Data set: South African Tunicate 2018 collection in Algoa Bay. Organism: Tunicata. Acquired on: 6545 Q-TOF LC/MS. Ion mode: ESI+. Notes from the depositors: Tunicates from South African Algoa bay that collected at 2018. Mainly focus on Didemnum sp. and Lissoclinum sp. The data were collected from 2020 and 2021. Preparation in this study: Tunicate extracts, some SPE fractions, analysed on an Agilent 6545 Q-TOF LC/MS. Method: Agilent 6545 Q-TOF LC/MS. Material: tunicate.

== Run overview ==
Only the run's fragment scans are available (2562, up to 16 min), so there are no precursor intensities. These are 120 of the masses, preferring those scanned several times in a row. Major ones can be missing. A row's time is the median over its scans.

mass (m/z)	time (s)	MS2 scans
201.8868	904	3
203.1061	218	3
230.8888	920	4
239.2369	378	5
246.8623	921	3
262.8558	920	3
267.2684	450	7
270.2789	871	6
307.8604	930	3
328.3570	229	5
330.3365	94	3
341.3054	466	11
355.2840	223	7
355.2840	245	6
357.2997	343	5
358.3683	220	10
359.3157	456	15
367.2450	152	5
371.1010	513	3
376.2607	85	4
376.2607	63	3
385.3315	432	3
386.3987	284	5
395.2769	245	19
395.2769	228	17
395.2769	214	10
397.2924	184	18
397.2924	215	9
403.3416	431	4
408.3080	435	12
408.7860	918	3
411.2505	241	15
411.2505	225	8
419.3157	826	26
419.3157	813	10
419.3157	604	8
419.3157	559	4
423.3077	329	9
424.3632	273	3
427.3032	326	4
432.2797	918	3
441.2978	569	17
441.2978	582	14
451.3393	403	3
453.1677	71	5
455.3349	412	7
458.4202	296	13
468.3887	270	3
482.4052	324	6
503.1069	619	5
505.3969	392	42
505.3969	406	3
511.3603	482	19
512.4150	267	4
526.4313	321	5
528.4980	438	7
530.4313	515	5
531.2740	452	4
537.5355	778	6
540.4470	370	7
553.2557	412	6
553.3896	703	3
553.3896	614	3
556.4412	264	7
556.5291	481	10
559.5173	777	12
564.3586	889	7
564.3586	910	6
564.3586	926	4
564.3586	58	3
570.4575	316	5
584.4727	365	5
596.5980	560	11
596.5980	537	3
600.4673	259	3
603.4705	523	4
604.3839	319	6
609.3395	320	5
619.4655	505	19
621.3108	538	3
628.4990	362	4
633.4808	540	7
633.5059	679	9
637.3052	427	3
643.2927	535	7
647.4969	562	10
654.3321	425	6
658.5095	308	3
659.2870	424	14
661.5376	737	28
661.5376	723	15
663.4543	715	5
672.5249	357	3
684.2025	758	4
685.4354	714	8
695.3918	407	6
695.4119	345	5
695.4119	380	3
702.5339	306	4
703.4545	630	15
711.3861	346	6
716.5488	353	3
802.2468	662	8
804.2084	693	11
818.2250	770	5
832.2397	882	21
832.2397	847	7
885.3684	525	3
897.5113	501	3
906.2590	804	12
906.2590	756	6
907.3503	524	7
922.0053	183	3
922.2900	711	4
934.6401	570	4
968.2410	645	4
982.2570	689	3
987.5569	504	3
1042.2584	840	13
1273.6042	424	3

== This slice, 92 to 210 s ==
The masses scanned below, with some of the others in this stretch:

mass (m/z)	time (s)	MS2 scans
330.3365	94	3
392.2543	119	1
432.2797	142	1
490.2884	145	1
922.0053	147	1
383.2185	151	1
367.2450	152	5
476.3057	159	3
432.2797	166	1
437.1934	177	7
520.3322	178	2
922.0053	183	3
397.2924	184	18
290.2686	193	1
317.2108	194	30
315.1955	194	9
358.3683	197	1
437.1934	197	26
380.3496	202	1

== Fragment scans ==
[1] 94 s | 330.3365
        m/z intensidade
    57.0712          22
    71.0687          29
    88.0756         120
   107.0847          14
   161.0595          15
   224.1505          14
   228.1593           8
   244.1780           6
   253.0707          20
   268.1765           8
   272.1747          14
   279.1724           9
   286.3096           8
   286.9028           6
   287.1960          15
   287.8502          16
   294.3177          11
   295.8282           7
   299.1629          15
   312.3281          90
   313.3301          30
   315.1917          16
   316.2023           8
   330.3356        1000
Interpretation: Ion formula C20H44NO2+; adduct and structure open.

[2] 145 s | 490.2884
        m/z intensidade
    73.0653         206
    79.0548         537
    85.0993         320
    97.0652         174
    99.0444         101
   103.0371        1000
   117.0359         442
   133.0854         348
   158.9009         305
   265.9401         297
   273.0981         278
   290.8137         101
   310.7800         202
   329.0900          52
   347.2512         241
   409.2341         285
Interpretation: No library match. No formula scored well. Small ions: 99.0444 C5H7O2+, 97.0652 C6H9O+, 79.0548 C6H7+, 73.0653 C4H9O+.

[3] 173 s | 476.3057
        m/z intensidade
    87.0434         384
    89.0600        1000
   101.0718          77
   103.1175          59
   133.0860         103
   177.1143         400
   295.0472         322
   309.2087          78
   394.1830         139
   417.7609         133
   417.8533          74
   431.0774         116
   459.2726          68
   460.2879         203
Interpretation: Best ion formula, uncertain: C20H46NO11+.
Annotated peaks: 177.1143: C11H15NO+• | 133.0860: C6H13O3+ | 89.0600: C4H9O2+ | 87.0434: C4H7O2+

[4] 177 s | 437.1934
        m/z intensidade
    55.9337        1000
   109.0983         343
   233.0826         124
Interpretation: Best ion formula, uncertain: C24H30NaO6+. Some main peaks are unassigned, so the spectrum may be mixed.

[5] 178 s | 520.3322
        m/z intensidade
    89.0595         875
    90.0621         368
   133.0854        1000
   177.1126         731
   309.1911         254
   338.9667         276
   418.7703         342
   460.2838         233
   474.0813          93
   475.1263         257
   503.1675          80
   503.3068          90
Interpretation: [M+NH4]+ of C22H46O12, probably undecaethylene glycol, OCCOCCOCCOCCOCCOCCOCCOCCOCCOCCOCCO.
Annotated peaks: 503.3068: C22H47O12+ loss of NH3 | 177.1126: C8H17O4+ (*CCOCCOCCOCCO) | 133.0854: C6H13O3+ (*CCOCCOCCO) | 89.0595: C4H9O2+ (*CCOCCO)
Ranked candidates for C22H46O12 [M+NH4]+: undecaethylene glycol, OCCOCCOCCOCCOCCOCCOCCOCCOCCOCCOCCO, p=0.87 | CCOC(O)COCCOCCOCCOCCOCCOCCOCCOCCOCCO, p=0.04 | something else, p=0.09

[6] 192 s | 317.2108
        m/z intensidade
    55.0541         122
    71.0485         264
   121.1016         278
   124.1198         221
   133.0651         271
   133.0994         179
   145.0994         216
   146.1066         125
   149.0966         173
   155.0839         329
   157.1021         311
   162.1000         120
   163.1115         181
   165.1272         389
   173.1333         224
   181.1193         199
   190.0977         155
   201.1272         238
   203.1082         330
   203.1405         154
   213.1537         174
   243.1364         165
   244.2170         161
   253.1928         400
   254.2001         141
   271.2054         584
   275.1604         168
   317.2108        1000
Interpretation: Ion C20H29O3+, likely [M+H]+ of C20H28O3; structure open.

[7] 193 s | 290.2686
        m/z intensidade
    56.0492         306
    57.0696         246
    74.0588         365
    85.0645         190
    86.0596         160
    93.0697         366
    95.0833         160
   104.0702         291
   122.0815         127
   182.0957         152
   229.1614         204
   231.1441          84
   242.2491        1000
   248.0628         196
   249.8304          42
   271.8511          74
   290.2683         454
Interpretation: Best ion formula, uncertain: C16H36NO3+. This scan alone may not settle the call.

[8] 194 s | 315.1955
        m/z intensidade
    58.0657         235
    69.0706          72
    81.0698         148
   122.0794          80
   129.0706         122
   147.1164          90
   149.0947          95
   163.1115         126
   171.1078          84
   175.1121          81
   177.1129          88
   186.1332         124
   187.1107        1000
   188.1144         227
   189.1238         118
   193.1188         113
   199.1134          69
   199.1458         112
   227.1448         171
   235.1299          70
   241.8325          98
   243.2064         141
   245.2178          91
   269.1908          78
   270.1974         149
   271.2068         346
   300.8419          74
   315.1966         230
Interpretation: [M+H]+ of C20H26O3; probably CC(C)c1ccc2c(c1)C(=O)CC1C(C)(C(=O)O)CCCC21C or a near isomer. Likely class: Prenol lipids.
Annotated peaks: 315.1966: C20H27O3+ (precursor) | 271.2068: C19H27O+ loss of CO2 | 270.1974: C19H26O+• | 269.1908: C19H25O+ loss of CH2O2 | 187.1107: C13H15O+ | 175.1121: C12H15O+ | 163.1115: C11H15O+ | 147.1164: C11H15+ | 129.0706: C10H9+ | 81.0698: C6H9+ | 69.0706: C5H9+
Ranked candidates for C20H26O3 [M+H]+: CC(C)c1ccc2c(c1)C(=O)CC1C(C)(C(=O)O)CCCC21C, p=0.43 | something else, p=0.57

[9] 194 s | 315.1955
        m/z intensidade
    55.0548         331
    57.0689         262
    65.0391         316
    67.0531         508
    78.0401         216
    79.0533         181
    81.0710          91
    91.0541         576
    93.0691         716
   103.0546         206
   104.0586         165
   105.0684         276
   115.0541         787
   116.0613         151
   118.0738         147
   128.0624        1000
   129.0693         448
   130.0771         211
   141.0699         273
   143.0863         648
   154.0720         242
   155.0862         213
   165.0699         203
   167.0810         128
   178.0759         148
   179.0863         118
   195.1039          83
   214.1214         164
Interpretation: Ion formula C20H27O3+; adduct and structure open.
Annotated peaks: 165.0699: C13H9+ | 155.0862: C12H11+ | 143.0863: C11H11+ | 141.0699: C11H9+ | 130.0771: C10H10+• | 129.0693: C10H9+ | 128.0624: C10H8+• | 116.0613: C9H8+• | 115.0541: C9H7+ | 103.0546: C8H7+ | 93.0691: C7H9+ | 91.0541: C7H7+ | 79.0533: C6H7+ | 65.0391: C5H5+ | 57.0689: C4H9+ | 55.0548: C4H7+

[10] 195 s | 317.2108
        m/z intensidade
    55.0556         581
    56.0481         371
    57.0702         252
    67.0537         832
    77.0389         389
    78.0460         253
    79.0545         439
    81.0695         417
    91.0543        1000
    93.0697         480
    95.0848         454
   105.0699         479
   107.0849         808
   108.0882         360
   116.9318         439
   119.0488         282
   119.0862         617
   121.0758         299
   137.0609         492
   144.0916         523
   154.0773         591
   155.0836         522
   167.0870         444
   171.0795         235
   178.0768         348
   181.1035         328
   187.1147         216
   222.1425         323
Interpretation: Ion formula C20H29O3+; adduct and structure open.
Annotated peaks: 171.0795: C12H11O+ | 154.0773: C12H10+• | 119.0862: C9H11+ | 119.0488: C8H7O+ | 107.0849: C8H11+ | 105.0699: C8H9+ | 95.0848: C7H11+ | 93.0697: C7H9+ | 91.0543: C7H7+ | 81.0695: C6H9+ | 79.0545: C6H7+ | 78.0460: C6H6+• | 77.0389: C6H5+ | 67.0537: C5H7+ | 57.0702: C4H9+
Ranked candidates for C20H32O5 [M+H-2H2O]+: PGI2, CCCCCC(O)C=CC1C(O)CC2OC(=CCCCC(=O)O)CC21, p=0.09 | Prostaglandin H2, CCCCCC(O)C=CC1C2CC(OO2)C1CC=CCCCC(=O)O, p=0.03 | something else, p=0.88

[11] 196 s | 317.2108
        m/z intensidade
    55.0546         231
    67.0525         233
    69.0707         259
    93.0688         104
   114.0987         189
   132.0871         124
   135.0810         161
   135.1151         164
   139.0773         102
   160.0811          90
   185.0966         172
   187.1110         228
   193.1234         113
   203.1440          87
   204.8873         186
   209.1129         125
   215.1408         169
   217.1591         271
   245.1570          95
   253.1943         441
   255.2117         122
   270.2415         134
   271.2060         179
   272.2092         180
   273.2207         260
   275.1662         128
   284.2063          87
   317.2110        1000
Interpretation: Ion C20H29O3+, likely [M+H]+ of C20H28O3; structure open. Likely class: Prenol lipids.
Annotated peaks: 317.2110: C20H29O3+ (precursor) | 273.2207: C19H29O+ loss of CO2 | 271.2060: C19H27O+ loss of CH2O2 | 255.2117: C19H27+ loss of CH2O3 | 253.1943: C19H25+ loss of CH2O2 + H2O | 217.1591: C15H21O+ | 203.1440: C14H19O+ | 187.1110: C13H15O+ | 185.0966: C13H13O+ | 135.0810: C9H11O+ | 93.0688: C7H9+ | 69.0707: C5H9+ | 55.0546: C4H7+
Ranked candidates for C20H28O3 [M+H]+: Petasin, C=C(C)C1CC2(C)C(=CC1=O)CCC(OC(=O)C(C)=CC)C2C, p=0.46 | Momilactone C, C=CC1(C)CCC2C(=CC3OC(=O)C4(C)CC(O)CC2(C)C34)C1, p=0.04 | C=CC1(C)C=C2C3OC(=O)C4(CCCC(C)(C)C4C3O)C2CC1, p=0.03 | something else, p=0.47

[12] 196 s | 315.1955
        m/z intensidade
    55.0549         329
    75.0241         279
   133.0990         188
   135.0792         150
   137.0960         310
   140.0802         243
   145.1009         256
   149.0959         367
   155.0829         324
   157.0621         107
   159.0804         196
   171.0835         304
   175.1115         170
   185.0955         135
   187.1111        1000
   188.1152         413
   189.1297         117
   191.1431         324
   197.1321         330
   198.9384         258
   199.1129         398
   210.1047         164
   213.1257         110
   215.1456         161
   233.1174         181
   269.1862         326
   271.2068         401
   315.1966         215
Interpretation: Ion formula C20H27O3+; adduct and structure open.
Annotated peaks: 315.1966: C20H27O3+ (precursor) | 271.2068: C19H27O+ loss of CO2 | 233.1174: C14H17O3+ loss of C6H10 | 210.1047: C15H14O+• | 197.1321: C15H17+ | 191.1431: C13H19O+ | 187.1111: C13H15O+ | 185.0955: C13H13O+ | 175.1115: C12H15O+ | 159.0804: C11H11O+ | 149.0959: C10H13O+ | 145.1009: C11H13+ | 137.0960: C9H13O+ | 55.0549: C4H7+
Ranked candidates for C20H26O3 [M+H]+: CC(C)c1ccc2c(c1)C(=O)CC1C(C)(C(=O)O)CCCC21C, p=0.08 | Taxodione, CC(C)C1=CC2=CC(=O)C3C(C)(C)CCCC3(C)C2=C(O)C1=O, p=0.03 | something else, p=0.89

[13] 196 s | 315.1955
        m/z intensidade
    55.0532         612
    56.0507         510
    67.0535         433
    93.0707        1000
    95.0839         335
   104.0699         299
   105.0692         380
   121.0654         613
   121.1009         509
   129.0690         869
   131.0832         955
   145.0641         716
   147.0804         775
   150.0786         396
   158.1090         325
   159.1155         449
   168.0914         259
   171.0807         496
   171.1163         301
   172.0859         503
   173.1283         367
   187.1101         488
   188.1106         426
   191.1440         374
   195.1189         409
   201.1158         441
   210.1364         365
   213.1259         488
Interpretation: Ion C20H27O3+, likely [M+H]+ of C20H26O3; structure open.

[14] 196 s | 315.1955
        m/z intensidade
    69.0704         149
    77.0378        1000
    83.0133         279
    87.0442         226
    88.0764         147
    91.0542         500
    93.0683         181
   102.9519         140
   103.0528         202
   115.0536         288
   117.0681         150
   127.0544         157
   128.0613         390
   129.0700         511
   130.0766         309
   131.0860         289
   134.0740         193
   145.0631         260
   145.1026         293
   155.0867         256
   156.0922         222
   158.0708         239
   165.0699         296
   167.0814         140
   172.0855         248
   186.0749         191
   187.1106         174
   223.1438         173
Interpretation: Ion formula C20H27O3+; adduct and structure open.
Annotated peaks: 187.1106: C13H15O+ | 165.0699: C13H9+ | 131.0860: C10H11+ | 129.0700: C10H9+ | 128.0613: C10H8+• | 127.0544: C10H7+ | 115.0536: C9H7+ | 91.0542: C7H7+ | 87.0442: C4H7O2+ | 83.0133: C4H3O2+ | 77.0378: C6H5+ | 69.0704: C5H9+
Ranked candidates for C20H26O3 [M+H]+: C#CC1(O)CCC2C3CCC4=CC(=O)CCC4(O)C3CCC21C, p=0.10 | something else, p=0.90

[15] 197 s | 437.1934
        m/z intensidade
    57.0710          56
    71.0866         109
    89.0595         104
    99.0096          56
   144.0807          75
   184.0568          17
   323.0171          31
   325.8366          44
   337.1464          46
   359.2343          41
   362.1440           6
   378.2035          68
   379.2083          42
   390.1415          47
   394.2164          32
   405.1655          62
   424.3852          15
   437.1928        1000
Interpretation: Best ion formula, uncertain: C24H30NaO6+. This scan alone may not settle the call.

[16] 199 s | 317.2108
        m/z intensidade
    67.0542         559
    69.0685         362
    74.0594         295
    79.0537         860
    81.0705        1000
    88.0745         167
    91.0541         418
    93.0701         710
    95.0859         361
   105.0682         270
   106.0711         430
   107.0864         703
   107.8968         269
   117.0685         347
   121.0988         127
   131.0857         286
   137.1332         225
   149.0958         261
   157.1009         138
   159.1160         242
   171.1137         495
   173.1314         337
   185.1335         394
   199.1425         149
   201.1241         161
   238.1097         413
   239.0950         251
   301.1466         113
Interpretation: Ion formula C20H29O3+; adduct and structure open.
Annotated peaks: 173.1314: C13H17+ | 159.1160: C12H15+ | 157.1009: C12H13+ | 149.0958: C10H13O+ | 137.1332: C10H17+ | 131.0857: C10H11+ | 95.0859: C7H11+ | 93.0701: C7H9+ | 91.0541: C7H7+ | 81.0705: C6H9+ | 79.0537: C6H7+ | 67.0542: C5H7+

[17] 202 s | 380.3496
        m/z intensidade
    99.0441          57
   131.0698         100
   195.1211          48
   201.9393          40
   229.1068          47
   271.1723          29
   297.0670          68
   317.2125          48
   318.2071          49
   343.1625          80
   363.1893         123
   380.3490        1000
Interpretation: Best ion formula, uncertain: C22H47NNaO2+. Another ion of the same compound would help confirm this.

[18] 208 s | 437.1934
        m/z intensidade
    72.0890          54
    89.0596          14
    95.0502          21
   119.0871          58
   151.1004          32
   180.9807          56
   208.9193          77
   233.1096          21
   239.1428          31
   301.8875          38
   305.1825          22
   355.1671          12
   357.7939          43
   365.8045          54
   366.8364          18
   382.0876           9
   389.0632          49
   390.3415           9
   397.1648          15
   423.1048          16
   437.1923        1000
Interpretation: Best ion formula, uncertain: C24H30NaO6+. This scan alone may not settle the call.

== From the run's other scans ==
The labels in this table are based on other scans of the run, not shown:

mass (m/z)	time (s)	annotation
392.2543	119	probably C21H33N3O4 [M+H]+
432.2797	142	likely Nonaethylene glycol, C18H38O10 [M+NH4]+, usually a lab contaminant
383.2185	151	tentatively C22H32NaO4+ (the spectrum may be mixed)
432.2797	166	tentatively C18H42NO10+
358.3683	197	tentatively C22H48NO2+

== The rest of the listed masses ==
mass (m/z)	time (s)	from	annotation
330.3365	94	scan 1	probably C20H44NO2+
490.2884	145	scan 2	no label
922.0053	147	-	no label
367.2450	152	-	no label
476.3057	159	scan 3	tentatively C20H46NO11+
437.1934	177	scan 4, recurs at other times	tentatively C24H30NaO6+ (the spectrum may be mixed) (perhaps background, or a peak's tail)
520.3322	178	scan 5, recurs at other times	likely undecaethylene glycol, C22H46O12 [M+NH4]+, usually a lab contaminant (perhaps background, or a peak's tail)
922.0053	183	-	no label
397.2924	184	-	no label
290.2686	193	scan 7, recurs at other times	tentatively C16H36NO3+ (perhaps background, or a peak's tail)
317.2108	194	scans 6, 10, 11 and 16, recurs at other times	probably C20H28O3 [M+H]+ (perhaps background, or a peak's tail)
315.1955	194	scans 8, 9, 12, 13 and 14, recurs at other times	likely CC(C)c1ccc2c(c1)C(=O)CC1C(C)(C(=O)O)CCCC21C or an isomer, C20H26O3 [M+H]+ (perhaps background, or a peak's tail)
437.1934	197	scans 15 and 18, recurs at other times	tentatively C24H30NaO6+ (perhaps background, or a peak's tail)
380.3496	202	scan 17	tentatively C22H47NNaO2+